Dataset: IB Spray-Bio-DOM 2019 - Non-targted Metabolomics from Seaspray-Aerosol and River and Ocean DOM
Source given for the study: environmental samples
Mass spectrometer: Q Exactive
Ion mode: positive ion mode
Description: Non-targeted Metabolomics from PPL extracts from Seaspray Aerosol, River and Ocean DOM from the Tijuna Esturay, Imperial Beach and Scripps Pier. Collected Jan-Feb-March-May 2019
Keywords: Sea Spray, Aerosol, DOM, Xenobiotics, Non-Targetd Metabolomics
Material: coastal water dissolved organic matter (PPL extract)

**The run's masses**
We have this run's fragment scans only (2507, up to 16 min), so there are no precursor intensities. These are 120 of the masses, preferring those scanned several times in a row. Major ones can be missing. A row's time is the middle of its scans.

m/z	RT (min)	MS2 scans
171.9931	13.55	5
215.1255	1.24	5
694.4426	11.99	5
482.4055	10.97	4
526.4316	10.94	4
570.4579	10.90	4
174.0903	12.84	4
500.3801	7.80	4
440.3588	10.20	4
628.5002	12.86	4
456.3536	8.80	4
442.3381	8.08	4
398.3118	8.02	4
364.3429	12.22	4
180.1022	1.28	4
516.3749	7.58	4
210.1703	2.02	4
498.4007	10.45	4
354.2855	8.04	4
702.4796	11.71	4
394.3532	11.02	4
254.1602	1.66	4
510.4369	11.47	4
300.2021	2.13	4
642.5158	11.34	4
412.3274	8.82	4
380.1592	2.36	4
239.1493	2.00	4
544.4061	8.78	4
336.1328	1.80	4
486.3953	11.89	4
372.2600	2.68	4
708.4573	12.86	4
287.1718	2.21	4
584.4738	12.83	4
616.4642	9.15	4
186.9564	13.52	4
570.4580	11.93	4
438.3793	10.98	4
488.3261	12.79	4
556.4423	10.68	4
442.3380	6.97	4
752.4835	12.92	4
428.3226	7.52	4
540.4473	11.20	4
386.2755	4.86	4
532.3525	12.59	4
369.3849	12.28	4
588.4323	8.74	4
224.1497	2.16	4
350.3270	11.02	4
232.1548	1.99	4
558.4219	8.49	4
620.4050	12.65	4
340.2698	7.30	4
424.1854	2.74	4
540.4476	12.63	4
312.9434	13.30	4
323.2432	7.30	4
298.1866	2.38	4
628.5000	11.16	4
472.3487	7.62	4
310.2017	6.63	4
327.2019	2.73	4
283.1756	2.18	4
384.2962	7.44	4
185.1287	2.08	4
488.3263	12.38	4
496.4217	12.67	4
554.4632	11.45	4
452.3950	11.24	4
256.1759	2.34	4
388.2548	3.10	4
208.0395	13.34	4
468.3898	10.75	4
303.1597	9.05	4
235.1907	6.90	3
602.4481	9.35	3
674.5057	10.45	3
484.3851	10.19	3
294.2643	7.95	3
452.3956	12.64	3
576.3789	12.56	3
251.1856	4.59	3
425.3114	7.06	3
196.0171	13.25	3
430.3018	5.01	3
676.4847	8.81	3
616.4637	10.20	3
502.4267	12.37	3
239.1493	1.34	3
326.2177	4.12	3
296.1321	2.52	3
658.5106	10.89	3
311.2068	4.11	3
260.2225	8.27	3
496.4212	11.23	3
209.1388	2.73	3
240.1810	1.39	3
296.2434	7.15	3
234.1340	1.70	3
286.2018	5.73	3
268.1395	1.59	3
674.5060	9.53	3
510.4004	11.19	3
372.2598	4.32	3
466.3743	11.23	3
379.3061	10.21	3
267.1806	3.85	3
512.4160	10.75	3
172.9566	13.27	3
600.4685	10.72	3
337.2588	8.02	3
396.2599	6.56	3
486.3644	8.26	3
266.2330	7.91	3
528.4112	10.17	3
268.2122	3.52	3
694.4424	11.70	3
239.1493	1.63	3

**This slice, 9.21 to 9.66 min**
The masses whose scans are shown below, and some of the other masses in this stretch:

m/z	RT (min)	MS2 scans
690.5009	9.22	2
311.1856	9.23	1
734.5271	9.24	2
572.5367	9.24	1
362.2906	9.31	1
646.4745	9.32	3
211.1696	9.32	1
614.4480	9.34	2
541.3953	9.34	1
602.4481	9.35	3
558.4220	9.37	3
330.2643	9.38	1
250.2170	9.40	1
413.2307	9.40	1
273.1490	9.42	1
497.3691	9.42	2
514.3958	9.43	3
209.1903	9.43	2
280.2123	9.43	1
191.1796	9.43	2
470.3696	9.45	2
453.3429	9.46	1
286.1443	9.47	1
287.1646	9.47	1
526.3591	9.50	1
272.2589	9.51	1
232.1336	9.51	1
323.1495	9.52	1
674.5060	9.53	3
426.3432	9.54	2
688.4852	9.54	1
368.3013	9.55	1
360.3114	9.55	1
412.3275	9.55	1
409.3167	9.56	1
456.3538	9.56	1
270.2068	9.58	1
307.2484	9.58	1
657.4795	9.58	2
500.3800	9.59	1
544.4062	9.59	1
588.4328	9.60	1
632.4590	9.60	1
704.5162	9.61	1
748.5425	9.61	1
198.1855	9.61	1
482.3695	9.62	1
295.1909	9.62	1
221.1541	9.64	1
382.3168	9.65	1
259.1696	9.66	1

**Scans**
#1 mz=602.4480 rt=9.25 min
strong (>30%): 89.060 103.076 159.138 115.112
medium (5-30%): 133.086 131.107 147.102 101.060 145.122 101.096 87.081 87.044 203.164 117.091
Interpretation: Likely formula C29H60O11 ([M+NH4]+, ion C29H64NO11+). Estimated probability 0.93.
Peak assignments: 203.164 C11H23O3+ | 159.138 C9H19O2+ | 147.102 C7H15O3+ | 145.122 C8H17O2+ | 131.107 C7H15O2+ | 117.091 C6H13O2+ | 115.112 C7H15O+ | 103.076 C5H11O2+ | 101.096 C6H13O+ | 101.060 C5H9O2+ | 89.060 C4H9O2+ | 87.081 C5H11O+ | 87.044 C4H7O2+

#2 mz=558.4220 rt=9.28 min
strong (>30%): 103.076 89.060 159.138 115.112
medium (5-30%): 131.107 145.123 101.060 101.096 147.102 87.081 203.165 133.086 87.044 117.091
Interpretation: Likely formula C27H56O10 ([M+NH4]+, ion C27H60NO10+). Estimated probability 0.93.
Chance of each structure for C27H56O10 [M+NH4]+: CCCCCOCCOCCOCCOCCOCCOCCOCCOCCOCCOCCCC, p=0.11 | none of these, p=0.89
Peak assignments: 203.165 C11H23O3+ | 159.138 C9H19O2+ | 147.102 C7H15O3+ | 145.123 C8H17O2+ | 131.107 C7H15O2+ | 117.091 C6H13O2+ | 115.112 C7H15O+ | 103.076 C5H11O2+ | 101.096 C6H13O+ | 101.060 C5H9O2+ | 89.060 C4H9O2+ | 87.081 C5H11O+ | 87.044 C4H7O2+

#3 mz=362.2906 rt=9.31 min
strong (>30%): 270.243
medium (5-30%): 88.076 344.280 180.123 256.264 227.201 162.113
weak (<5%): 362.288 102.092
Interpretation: Likely formula C19H39NO5 ([M+H]+, ion C19H40NO5+). Estimated probability 0.98.
Chance of each structure for C19H39NO5 [M+H]+: CCCCCCCCCCCC(=O)N(CCO)CCOCC(O)CO (in silico), p=0.22 | none of these, p=0.78
Peak assignments: 362.288 C19H40NO5+ (precursor) | 344.280 C19H38NO4+ loss of H2O | 270.243 C16H32NO2+ loss of C3H8O3 | 256.264 C16H34NO+ | 227.201 C14H27O2+ | 180.123 C7H18NO4+ | 162.113 C7H16NO3+ | 88.076 C4H10NO+

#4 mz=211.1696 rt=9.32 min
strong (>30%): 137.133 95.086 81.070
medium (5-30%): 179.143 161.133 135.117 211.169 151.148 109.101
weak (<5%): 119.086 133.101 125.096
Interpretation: Ion formula C13H23O2+; adduct and structure open. Estimated probability 0.99.
Peak assignments: 211.169 C13H23O2+ (precursor) | 179.143 C12H19O+ loss of CH4O | 161.133 C12H17+ | 151.148 C11H19+ loss of C2H4O2 | 137.133 C10H17+ loss of C3H6O2 | 135.117 C10H15+ loss of C3H8O2 | 109.101 C8H13+ | 95.086 C7H11+ | 81.070 C6H9+

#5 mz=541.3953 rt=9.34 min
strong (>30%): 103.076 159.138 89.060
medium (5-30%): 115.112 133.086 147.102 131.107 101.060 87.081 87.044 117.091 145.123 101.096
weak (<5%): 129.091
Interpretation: Appears at about the same time as scan 2, and together they fit one molecule, C27H56O10, as [M+NH4]+ there and [M+H]+ here. So this ion is probably C27H57O10+.
Peak assignments: 159.138 C9H19O2+ | 147.102 C7H15O3+ | 145.123 C8H17O2+ | 131.107 C7H15O2+ | 117.091 C6H13O2+ | 115.112 C7H15O+ | 103.076 C5H11O2+ | 101.096 C6H13O+ | 101.060 C5H9O2+ | 89.060 C4H9O2+ | 87.081 C5H11O+ | 87.044 C4H7O2+

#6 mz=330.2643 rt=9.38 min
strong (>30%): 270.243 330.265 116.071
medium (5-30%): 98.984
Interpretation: Ion formula C18H36NO4+; adduct and structure open. Estimated probability 1.00. Class: Carboxylic acids and derivatives.
Chance of each structure for C18H35NO4 [M+H]+: 3-[2-carboxyethyl(dodecyl)amino]propanoic acid, CCCCCCCCCCCCN(CCC(=O)O)CCC(=O)O, p=0.07 | CCCCCCCCCCCCNC(C(=O)O)C(C)OC(C)=O, p=0.05 | none of these, p=0.88
Peak assignments: 330.265 C18H36NO4+ (precursor) | 270.243 C16H32NO2+ loss of C2H4O2 | 116.071 C5H10NO2+

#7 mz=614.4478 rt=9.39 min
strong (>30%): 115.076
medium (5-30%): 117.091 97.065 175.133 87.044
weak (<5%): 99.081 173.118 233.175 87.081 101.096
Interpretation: Likely formula C30H60O11 ([M+NH4]+, ion C30H64NO11+). Estimated probability 0.95. Class: Organooxygen compounds.
Chance of each structure for C30H60O11 [M+NH4]+: CC(O)COC(C)COC(C)COC(C)COC(C)COC(C)COC(C)COC(C)COC(C)COCC1CO1 (in silico), p=0.14 | CC(CO)OCC(C)OCC(C)OCC(C)OCC(C)OCC(C)OCC(C)OCC(C)OCC(C)OCC1CO1 (in silico), p=0.03 | none of these, p=0.83
Peak assignments: 175.133 C9H19O3+ | 117.091 C6H13O2+ | 115.076 C6H11O2+ | 99.081 C6H11O+ | 97.065 C6H9O+ | 87.044 C4H7O2+

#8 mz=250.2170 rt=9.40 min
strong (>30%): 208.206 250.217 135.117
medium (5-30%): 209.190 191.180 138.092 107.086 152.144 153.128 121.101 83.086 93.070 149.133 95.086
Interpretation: Ion formula C16H28NO+; adduct and structure open. Estimated probability 0.99.
Peak assignments: 250.217 C16H28NO+ (precursor) | 209.190 C14H25O+ loss of C2H3N | 208.206 C14H26N+ loss of C2H2O | 191.180 C14H23+ loss of C2H5NO | 153.128 C10H17O+ loss of C6H11N | 152.144 C10H18N+ loss of C6H10O | 149.133 C11H17+ | 138.092 C8H12NO+ | 135.117 C10H15+ | 121.101 C9H13+ | 107.086 C8H11+ | 95.086 C7H11+ | 93.070 C7H9+ | 83.086 C6H11+

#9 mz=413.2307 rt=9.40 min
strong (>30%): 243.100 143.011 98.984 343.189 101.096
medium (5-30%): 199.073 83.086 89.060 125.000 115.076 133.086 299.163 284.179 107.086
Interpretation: Likely formula C18H37O8P ([M+H]+, ion C18H38O8P+). Estimated probability 0.92. Class: Organic phosphoric acids and derivatives.
Peak assignments: 343.189 C14H32O7P+ loss of C4H6O | 299.163 C12H28O6P+ | 243.100 C8H20O6P+ | 199.073 C6H16O5P+ | 143.011 C2H8O5P+ | 125.000 C2H6O4P+ | 115.076 C6H11O2+ | 107.086 C8H11+ | 101.096 C6H13O+ | 98.984 H4O4P+ | 89.060 C4H9O2+ | 83.086 C6H11+

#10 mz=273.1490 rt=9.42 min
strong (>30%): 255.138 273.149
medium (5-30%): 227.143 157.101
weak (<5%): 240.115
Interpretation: Likely formula C17H20O3 ([M+H]+, ion C17H21O3+). Estimated probability 0.76.
Peak assignments: 273.149 C17H21O3+ (precursor) | 255.138 C17H19O2+ loss of H2O | 227.143 C16H19O+ loss of CH2O2 | 157.101 C12H13+

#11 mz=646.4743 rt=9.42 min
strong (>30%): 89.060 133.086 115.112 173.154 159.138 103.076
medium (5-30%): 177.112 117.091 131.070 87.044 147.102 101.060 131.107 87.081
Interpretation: Best ion formula, uncertain: C31H68NO12+. This ion alone may not settle the call. Estimated probability 0.63.
Peak assignments: 177.112 C8H17O4+ | 173.154 C10H21O2+ | 159.138 C9H19O2+ | 147.102 C7H15O3+ | 131.107 C7H15O2+ | 131.070 C6H11O3+ | 117.091 C6H13O2+ | 115.112 C7H15O+ | 103.076 C5H11O2+ | 101.060 C5H9O2+ | 89.060 C4H9O2+ | 87.081 C5H11O+ | 87.044 C4H7O2+

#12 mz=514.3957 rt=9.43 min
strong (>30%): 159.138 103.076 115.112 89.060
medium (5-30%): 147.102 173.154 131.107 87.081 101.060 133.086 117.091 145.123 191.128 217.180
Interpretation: Likely formula C25H52O9 ([M+NH4]+, ion C25H56NO9+). Estimated probability 0.94. Class: Organooxygen compounds.
Peak assignments: 217.180 C12H25O3+ | 191.128 C9H19O4+ | 173.154 C10H21O2+ | 159.138 C9H19O2+ | 147.102 C7H15O3+ | 145.123 C8H17O2+ | 131.107 C7H15O2+ | 117.091 C6H13O2+ | 115.112 C7H15O+ | 103.076 C5H11O2+ | 101.060 C5H9O2+ | 89.060 C4H9O2+ | 87.081 C5H11O+

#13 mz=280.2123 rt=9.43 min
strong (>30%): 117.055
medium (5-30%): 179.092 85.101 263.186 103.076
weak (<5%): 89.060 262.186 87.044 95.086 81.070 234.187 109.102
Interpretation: Tentatively methyl 2-[2-(2-hexoxyethoxy)ethoxy]acetate, CCCCCCOCCOCCOCC(=O)OC or a related isomer (C13H26O5, [M+NH4]+). Estimated probability 0.51. Class: Carboxylic acids and derivatives.
Chance of each structure for C13H26O5 [M+NH4]+: methyl 2-[2-(2-hexoxyethoxy)ethoxy]acetate, CCCCCCOCCOCCOCC(=O)OC, p=0.42 | none of these, p=0.58
Peak assignments: 263.186 C13H27O5+ loss of NH3 | 179.092 C7H15O5+ | 117.055 C5H9O3+ | 103.076 C5H11O2+ | 85.101 C6H13+

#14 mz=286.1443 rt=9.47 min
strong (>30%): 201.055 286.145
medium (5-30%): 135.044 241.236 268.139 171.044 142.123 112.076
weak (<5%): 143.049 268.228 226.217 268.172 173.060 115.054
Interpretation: C17H19NO3, [M+H]+: Piperine or an isomer (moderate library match). O=C(C=CC=Cc1ccc2c(c1)OCO2)N1CCCCC1.
Peak assignments: 286.145 C17H20NO3+ (precursor) | 201.055 C12H9O3+ loss of C5H11N | 173.060 C11H9O2+ | 171.044 C11H7O2+ | 143.049 C10H7O+ | 135.044 C8H7O2+ | 115.054 C9H7+ | 112.076 C6H10NO+

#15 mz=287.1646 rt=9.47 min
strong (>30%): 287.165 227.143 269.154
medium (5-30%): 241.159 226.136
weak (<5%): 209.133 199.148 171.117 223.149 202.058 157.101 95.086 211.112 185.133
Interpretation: Ion formula C18H23O3+; adduct and structure open. Estimated probability 1.00.
Peak assignments: 287.165 C18H23O3+ (precursor) | 269.154 C18H21O2+ loss of H2O | 241.159 C17H21O+ loss of CH2O2 | 227.143 C16H19O+ loss of C2H4O2 | 226.136 C16H18O+• | 223.149 C17H19+ loss of CH2O2 + H2O | 211.112 C15H15O+ loss of C3H8O2 | 209.133 C16H17+ loss of C2H6O3 | 199.148 C15H19+ loss of C3H4O3 | 185.133 C14H17+ | 171.117 C13H15+ | 157.101 C12H13+ | 95.086 C7H11+

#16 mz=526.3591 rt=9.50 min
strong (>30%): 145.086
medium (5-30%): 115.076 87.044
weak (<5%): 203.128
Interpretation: Likely formula C25H48O10 ([M+NH4]+, ion C25H52NO10+). Estimated probability 0.77.
Peak assignments: 145.086 C7H13O3+ | 115.076 C6H11O2+ | 87.044 C4H7O2+

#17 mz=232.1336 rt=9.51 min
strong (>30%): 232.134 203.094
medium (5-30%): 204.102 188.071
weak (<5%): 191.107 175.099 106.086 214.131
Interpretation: Level 2: 7-Diethylamino-4-methylcoumarin | C14H17NO2 | [M+H]+ | CCN(CC)c1ccc2c(C)cc(=O)oc2c1.
Peak assignments: 232.134 C14H18NO2+ (precursor) | 204.102 C12H14NO2+ loss of C2H4 | 203.094 C12H13NO2+• | 188.071 C11H10NO2+ loss of C3H8

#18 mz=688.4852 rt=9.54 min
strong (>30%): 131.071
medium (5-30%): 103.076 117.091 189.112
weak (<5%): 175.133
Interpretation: Likely formula C33H66O13 ([M+NH4]+, ion C33H70NO13+). Estimated probability 0.98.
Chance of each structure for C33H66O13 [M+NH4]+: CC(O)COC(C)COC(C)COC(C)COC(C)COC(C)COC(C)COC(C)COC(C)COC(C)COC(C)C(=O)O (in silico), p=0.12 | CC(O)COC(C)COC(C)COC(C)COC(C)COC(C)COC(C)COC(C)COC(C)COC(C)COCCC(=O)O, p=0.06 | none of these, p=0.82
Peak assignments: 189.112 C9H17O4+ | 175.133 C9H19O3+ | 131.071 C6H11O3+ | 117.091 C6H13O2+ | 103.076 C5H11O2+

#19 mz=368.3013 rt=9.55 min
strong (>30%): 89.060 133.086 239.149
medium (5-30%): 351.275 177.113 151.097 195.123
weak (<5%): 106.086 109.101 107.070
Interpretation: Tentatively 3,6,9,12,15-Pentaoxatricosan-1-ol, CCCCCCCCOCCOCCOCCOCCOCCO (C18H38O6, [M+NH4]+). Estimated probability 0.70. Class: Organooxygen compounds.
Chance of each structure for C18H38O6 [M+NH4]+: 3,6,9,12,15-Pentaoxatricosan-1-ol, CCCCCCCCOCCOCCOCCOCCOCCO, p=0.70 | none of these, p=0.30
Peak assignments: 351.275 C18H39O6+ loss of NH3 | 239.149 C10H23O6+ | 195.123 C8H19O5+ | 177.113 C8H17O4+ | 151.097 C6H15O4+ | 89.060 C4H9O2+

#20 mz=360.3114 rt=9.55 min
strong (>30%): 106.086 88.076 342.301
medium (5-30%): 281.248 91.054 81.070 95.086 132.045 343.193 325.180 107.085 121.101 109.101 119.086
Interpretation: Likely formula C20H41NO4 ([M+H]+, ion C20H42NO4+). Estimated probability 0.96. Class: Fatty Acyls.
Chance of each structure for C20H41NO4 [M+H]+: 16-hydroxy-N,N-bis(2-hydroxyethyl)hexadecanamide, O=C(CCCCCCCCCCCCCCCO)N(CCO)CCO, p=0.51 | none of these, p=0.49
Peak assignments: 342.301 C20H40NO3+ loss of H2O | 281.248 C18H33O2+ | 121.101 C9H13+ | 119.086 C9H11+ | 109.101 C8H13+ | 107.085 C8H11+ | 106.086 C4H12NO2+ | 95.086 C7H11+ | 91.054 C7H7+ | 88.076 C4H10NO+ | 81.070 C6H9+

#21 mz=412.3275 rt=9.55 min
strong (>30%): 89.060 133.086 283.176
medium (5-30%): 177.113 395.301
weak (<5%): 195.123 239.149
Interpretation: Likely formula C20H42O7 ([M+NH4]+, ion C20H46NO7+). Estimated probability 0.99.
Chance of each structure for C20H42O7 [M+NH4]+: CCCCCCCCOCCOCCOCCOCCOCCOCCO, p=0.50 | none of these, p=0.50
Peak assignments: 395.301 C20H43O7+ loss of NH3 | 283.176 C12H27O7+ | 195.123 C8H19O5+ | 177.113 C8H17O4+ | 89.060 C4H9O2+

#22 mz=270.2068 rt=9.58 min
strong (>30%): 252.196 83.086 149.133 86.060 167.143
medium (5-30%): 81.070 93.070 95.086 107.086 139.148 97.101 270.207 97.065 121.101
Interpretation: Level 3: related to FA 11:1 amide of valine, with -CH2 (-14.0157 Da). Likely C15H27NO3, observed as [M+H]+. Suggests one CH2 fewer (demethylated form or lower homolog).
Peak assignments: 270.207 C15H28NO3+ (precursor) | 252.196 C15H26NO2+ loss of H2O | 167.143 C11H19O+ | 149.133 C11H17+ | 121.101 C9H13+ | 107.086 C8H11+ | 97.101 C7H13+ | 97.065 C6H9O+ | 95.086 C7H11+ | 93.070 C7H9+ | 86.060 C4H8NO+ | 83.086 C6H11+ | 81.070 C6H9+

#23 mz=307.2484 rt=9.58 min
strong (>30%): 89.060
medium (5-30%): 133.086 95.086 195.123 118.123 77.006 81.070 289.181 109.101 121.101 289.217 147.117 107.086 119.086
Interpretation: Likely formula C16H34O5 ([M+H]+, ion C16H35O5+). Estimated probability 0.94. Class: Organooxygen compounds.
Chance of each structure for C16H34O5 [M+H]+: CCCCCCCCOCCOCCOCCOCCO, p=0.28 | none of these, p=0.72
Peak assignments: 195.123 C8H19O5+ | 147.117 C11H15+ | 121.101 C9H13+ | 119.086 C9H11+ | 109.101 C8H13+ | 107.086 C8H11+ | 95.086 C7H11+ | 89.060 C4H9O2+ | 81.070 C6H9+

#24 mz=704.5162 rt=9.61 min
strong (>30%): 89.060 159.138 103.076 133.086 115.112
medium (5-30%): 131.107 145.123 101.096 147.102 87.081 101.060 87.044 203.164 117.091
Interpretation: Likely formula C34H70O13 ([M+NH4]+, ion C34H74NO13+). Estimated probability 0.93. Class: Organooxygen compounds.
Peak assignments: 203.164 C11H23O3+ | 159.138 C9H19O2+ | 147.102 C7H15O3+ | 145.123 C8H17O2+ | 131.107 C7H15O2+ | 117.091 C6H13O2+ | 115.112 C7H15O+ | 103.076 C5H11O2+ | 101.096 C6H13O+ | 101.060 C5H9O2+ | 89.060 C4H9O2+ | 87.081 C5H11O+ | 87.044 C4H7O2+

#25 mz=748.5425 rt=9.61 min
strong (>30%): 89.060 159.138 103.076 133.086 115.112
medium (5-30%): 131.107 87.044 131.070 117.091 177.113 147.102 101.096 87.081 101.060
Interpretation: Likely formula C36H74O14 ([M+NH4]+, ion C36H78NO14+). Estimated probability 0.79.
Peak assignments: 177.113 C8H17O4+ | 159.138 C9H19O2+ | 147.102 C7H15O3+ | 131.107 C7H15O2+ | 131.070 C6H11O3+ | 117.091 C6H13O2+ | 115.112 C7H15O+ | 103.076 C5H11O2+ | 101.096 C6H13O+ | 101.060 C5H9O2+ | 89.060 C4H9O2+ | 87.081 C5H11O+ | 87.044 C4H7O2+

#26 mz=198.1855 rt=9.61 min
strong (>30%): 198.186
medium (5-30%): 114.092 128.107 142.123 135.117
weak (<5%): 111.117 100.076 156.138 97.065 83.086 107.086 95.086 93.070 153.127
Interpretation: A weak lead: FA 10:1 amide of dimethylamine, C12H23NO, [M+H]+. Estimated probability 0.55.
Peak assignments: 198.186 C12H24NO+ (precursor) | 156.138 C9H18NO+ loss of C3H6 | 153.127 C10H17O+ loss of C2H7N | 142.123 C8H16NO+ loss of C4H8 | 135.117 C10H15+ | 128.107 C7H14NO+ loss of C5H10 | 114.092 C6H12NO+ loss of C6H12 | 111.117 C8H15+ loss of C4H9NO | 107.086 C8H11+ | 100.076 C5H10NO+ loss of C7H14 | 97.065 C6H9O+ | 95.086 C7H11+ | 93.070 C7H9+ | 83.086 C6H11+

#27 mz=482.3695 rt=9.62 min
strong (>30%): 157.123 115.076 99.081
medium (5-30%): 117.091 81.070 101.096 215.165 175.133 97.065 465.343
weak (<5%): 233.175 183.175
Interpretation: Likely formula C24H48O8 ([M+NH4]+, ion C24H52NO8+). Estimated probability 0.99.
Chance of each structure for C24H48O8 [M+NH4]+: C=CCOCC(C)OCC(C)OCC(C)OCC(C)OCC(C)OCC(C)OCC(C)O (in silico), p=0.16 | 1,5,9,13,17,21,25,29-octaoxacyclodotriacontane, C1COCCCOCCCOCCCOCCCOCCCOCCCOCCCOC1, p=0.05 | CCC(C)(C)C(=O)OCCCOCCCOCCCOCCCOCCCOCCCO, p=0.05 | none of these, p=0.74
Peak assignments: 465.343 C24H49O8+ loss of NH3 | 215.165 C12H23O3+ | 175.133 C9H19O3+ | 157.123 C9H17O2+ | 117.091 C6H13O2+ | 115.076 C6H11O2+ | 101.096 C6H13O+ | 99.081 C6H11O+ | 97.065 C6H9O+ | 81.070 C6H9+

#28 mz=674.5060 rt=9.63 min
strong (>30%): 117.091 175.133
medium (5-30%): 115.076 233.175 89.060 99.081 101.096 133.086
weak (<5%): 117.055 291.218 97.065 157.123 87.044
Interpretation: Likely PPG (11), CC(O)COC(C)COC(C)COC(C)COC(C)COC(C)COC(C)COC(C)COC(C)COC(C)COC(C)CO (C33H68O12, [M+NH4]+). Estimated probability 0.71. Class: Organooxygen compounds.
Chance of each structure for C33H68O12 [M+NH4]+: PPG (11), CC(O)COC(C)COC(C)COC(C)COC(C)COC(C)COC(C)COC(C)COC(C)COC(C)COC(C)CO, p=0.71 | none of these, p=0.29
Peak assignments: 291.218 C15H31O5+ | 233.175 C12H25O4+ | 175.133 C9H19O3+ | 117.091 C6H13O2+ | 117.055 C5H9O3+ | 115.076 C6H11O2+ | 101.096 C6H13O+ | 99.081 C6H11O+ | 89.060 C4H9O2+

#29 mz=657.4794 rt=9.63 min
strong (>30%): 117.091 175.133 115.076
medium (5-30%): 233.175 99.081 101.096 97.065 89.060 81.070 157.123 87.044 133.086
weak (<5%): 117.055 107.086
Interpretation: Comes out with scan 28, and the two masses fit one molecule, C33H68O12, as [M+NH4]+ there and [M+H]+ here. Likely PPG (11), CC(O)COC(C)COC(C)COC(C)COC(C)COC(C)COC(C)COC(C)COC(C)COC(C)COC(C)CO (C33H68O12, [M+H]+). Estimated probability 0.86. Class: Organooxygen compounds.
Chance of each structure for C33H68O12 [M+H]+: PPG (11), CC(O)COC(C)COC(C)COC(C)COC(C)COC(C)COC(C)COC(C)COC(C)COC(C)COC(C)CO, p=0.86 | none of these, p=0.14
Peak assignments: 233.175 C12H25O4+ | 175.133 C9H19O3+ | 157.123 C9H17O2+ | 117.091 C6H13O2+ | 117.055 C5H9O3+ | 115.076 C6H11O2+ | 101.096 C6H13O+ | 99.081 C6H11O+ | 97.065 C6H9O+ | 89.060 C4H9O2+ | 87.044 C4H7O2+ | 81.070 C6H9+

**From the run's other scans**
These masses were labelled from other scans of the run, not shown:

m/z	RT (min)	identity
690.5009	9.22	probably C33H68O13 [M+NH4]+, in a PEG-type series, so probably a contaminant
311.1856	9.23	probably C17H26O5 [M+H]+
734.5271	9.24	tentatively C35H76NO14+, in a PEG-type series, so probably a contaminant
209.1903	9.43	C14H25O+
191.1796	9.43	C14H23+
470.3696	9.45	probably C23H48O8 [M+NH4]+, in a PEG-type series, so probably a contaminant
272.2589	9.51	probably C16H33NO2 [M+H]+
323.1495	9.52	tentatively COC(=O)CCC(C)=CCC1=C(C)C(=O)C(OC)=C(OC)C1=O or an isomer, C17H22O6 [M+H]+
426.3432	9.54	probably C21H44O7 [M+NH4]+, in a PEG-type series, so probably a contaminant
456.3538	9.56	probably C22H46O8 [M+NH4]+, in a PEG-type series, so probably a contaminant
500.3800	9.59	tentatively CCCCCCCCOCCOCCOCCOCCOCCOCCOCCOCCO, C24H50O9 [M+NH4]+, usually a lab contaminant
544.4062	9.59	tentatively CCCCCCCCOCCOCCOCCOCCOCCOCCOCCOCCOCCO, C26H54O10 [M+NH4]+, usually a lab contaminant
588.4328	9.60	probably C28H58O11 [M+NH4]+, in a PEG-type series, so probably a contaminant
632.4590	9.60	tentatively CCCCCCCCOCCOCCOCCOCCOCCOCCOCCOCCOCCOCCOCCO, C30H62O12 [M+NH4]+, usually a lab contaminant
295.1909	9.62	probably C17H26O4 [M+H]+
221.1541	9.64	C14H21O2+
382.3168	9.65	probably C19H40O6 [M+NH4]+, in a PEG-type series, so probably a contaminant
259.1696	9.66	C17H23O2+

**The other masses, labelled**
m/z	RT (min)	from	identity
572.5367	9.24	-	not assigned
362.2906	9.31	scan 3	probably C19H39NO5 [M+H]+
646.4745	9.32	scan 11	tentatively C31H68NO12+, in a PEG-type series, so probably a contaminant
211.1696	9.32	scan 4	C13H23O2+
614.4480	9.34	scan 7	probably C30H60O11 [M+NH4]+
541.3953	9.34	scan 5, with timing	probably [M+H]+ of the molecule that gives 558.4220 (C27H56O10), in a PEG-type series, so probably a contaminant
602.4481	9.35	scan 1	probably C29H60O11 [M+NH4]+, in a PEG-type series, so probably a contaminant
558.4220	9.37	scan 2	probably C27H56O10 [M+NH4]+, in a PEG-type series, so probably a contaminant
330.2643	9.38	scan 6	C18H36NO4+
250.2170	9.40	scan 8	C16H28NO+
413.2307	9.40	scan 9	probably C18H37O8P [M+H]+
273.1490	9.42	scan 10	probably C17H20O3 [M+H]+
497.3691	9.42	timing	probably [M+H]+ of the molecule that gives 514.3958 (C25H52O9), in a PEG-type series, so probably a contaminant
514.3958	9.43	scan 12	probably C25H52O9 [M+NH4]+, in a PEG-type series, so probably a contaminant
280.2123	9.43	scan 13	tentatively methyl 2-[2-(2-hexoxyethoxy)ethoxy]acetate or an isomer, C13H26O5 [M+NH4]+
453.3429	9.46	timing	probably [M+H]+ of the molecule that gives 470.3696 (C23H48O8), in a PEG-type series, so probably a contaminant
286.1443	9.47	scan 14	tentatively Piperine or an isomer, C17H19NO3 [M+H]+
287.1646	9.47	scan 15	C18H23O3+
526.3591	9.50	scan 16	probably C25H48O10 [M+NH4]+
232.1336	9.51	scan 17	putatively 7-Diethylamino-4-methylcoumarin, C14H17NO2 [M+H]+, usually a lab contaminant
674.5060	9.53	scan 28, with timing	probably [M+NH4]+ of the molecule that gives 657.4795 (likely PPG (11)), usually a lab contaminant
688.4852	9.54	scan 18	probably C33H66O13 [M+NH4]+
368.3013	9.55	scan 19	tentatively 3,6,9,12,15-Pentaoxatricosan-1-ol, C18H38O6 [M+NH4]+, usually a lab contaminant
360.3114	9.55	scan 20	probably C20H41NO4 [M+H]+
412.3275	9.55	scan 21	probably C20H42O7 [M+NH4]+, in a PEG-type series, so probably a contaminant
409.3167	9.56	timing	probably [M+H]+ of the molecule that gives 426.3432 (C21H44O7), in a PEG-type series, so probably a contaminant
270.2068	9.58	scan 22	probably C15H27NO3 [M+H]+
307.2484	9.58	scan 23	probably C16H34O5 [M+H]+
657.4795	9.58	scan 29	likely PPG (11), C33H68O12 [M+H]+, usually a lab contaminant
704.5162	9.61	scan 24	probably C34H70O13 [M+NH4]+, in a PEG-type series, so probably a contaminant
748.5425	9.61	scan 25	probably C36H74O14 [M+NH4]+, in a PEG-type series, so probably a contaminant
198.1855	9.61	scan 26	tentatively FA 10:1 amide of dimethylamine, C12H23NO [M+H]+, usually a lab contaminant
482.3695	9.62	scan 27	probably C24H48O8 [M+NH4]+

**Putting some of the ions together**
- At 9.37 min, 2 masses probably come from one molecule, C27H56O10, in a PEG-type series, so probably a contaminant: 558.4220 [M+NH4]+ and 541.3953 [M+H]+.
- At 9.43 min, 2 masses probably come from one molecule, C25H52O9, in a PEG-type series, so probably a contaminant: 514.3958 [M+NH4]+ and 497.3691 [M+H]+.
- At 9.45 min, 2 masses probably come from one molecule, C23H48O8, in a PEG-type series, so probably a contaminant: 470.3696 [M+NH4]+ and 453.3429 [M+H]+.
- At 9.54 min, 2 masses probably come from one molecule, C21H44O7, in a PEG-type series, so probably a contaminant: 426.3432 [M+NH4]+ and 409.3167 [M+H]+.
- At 9.58 min, 2 masses probably come from one molecule, likely PPG (11) (C33H68O12), usually a lab contaminant: 657.4795 [M+H]+ and 674.5060 [M+NH4]+.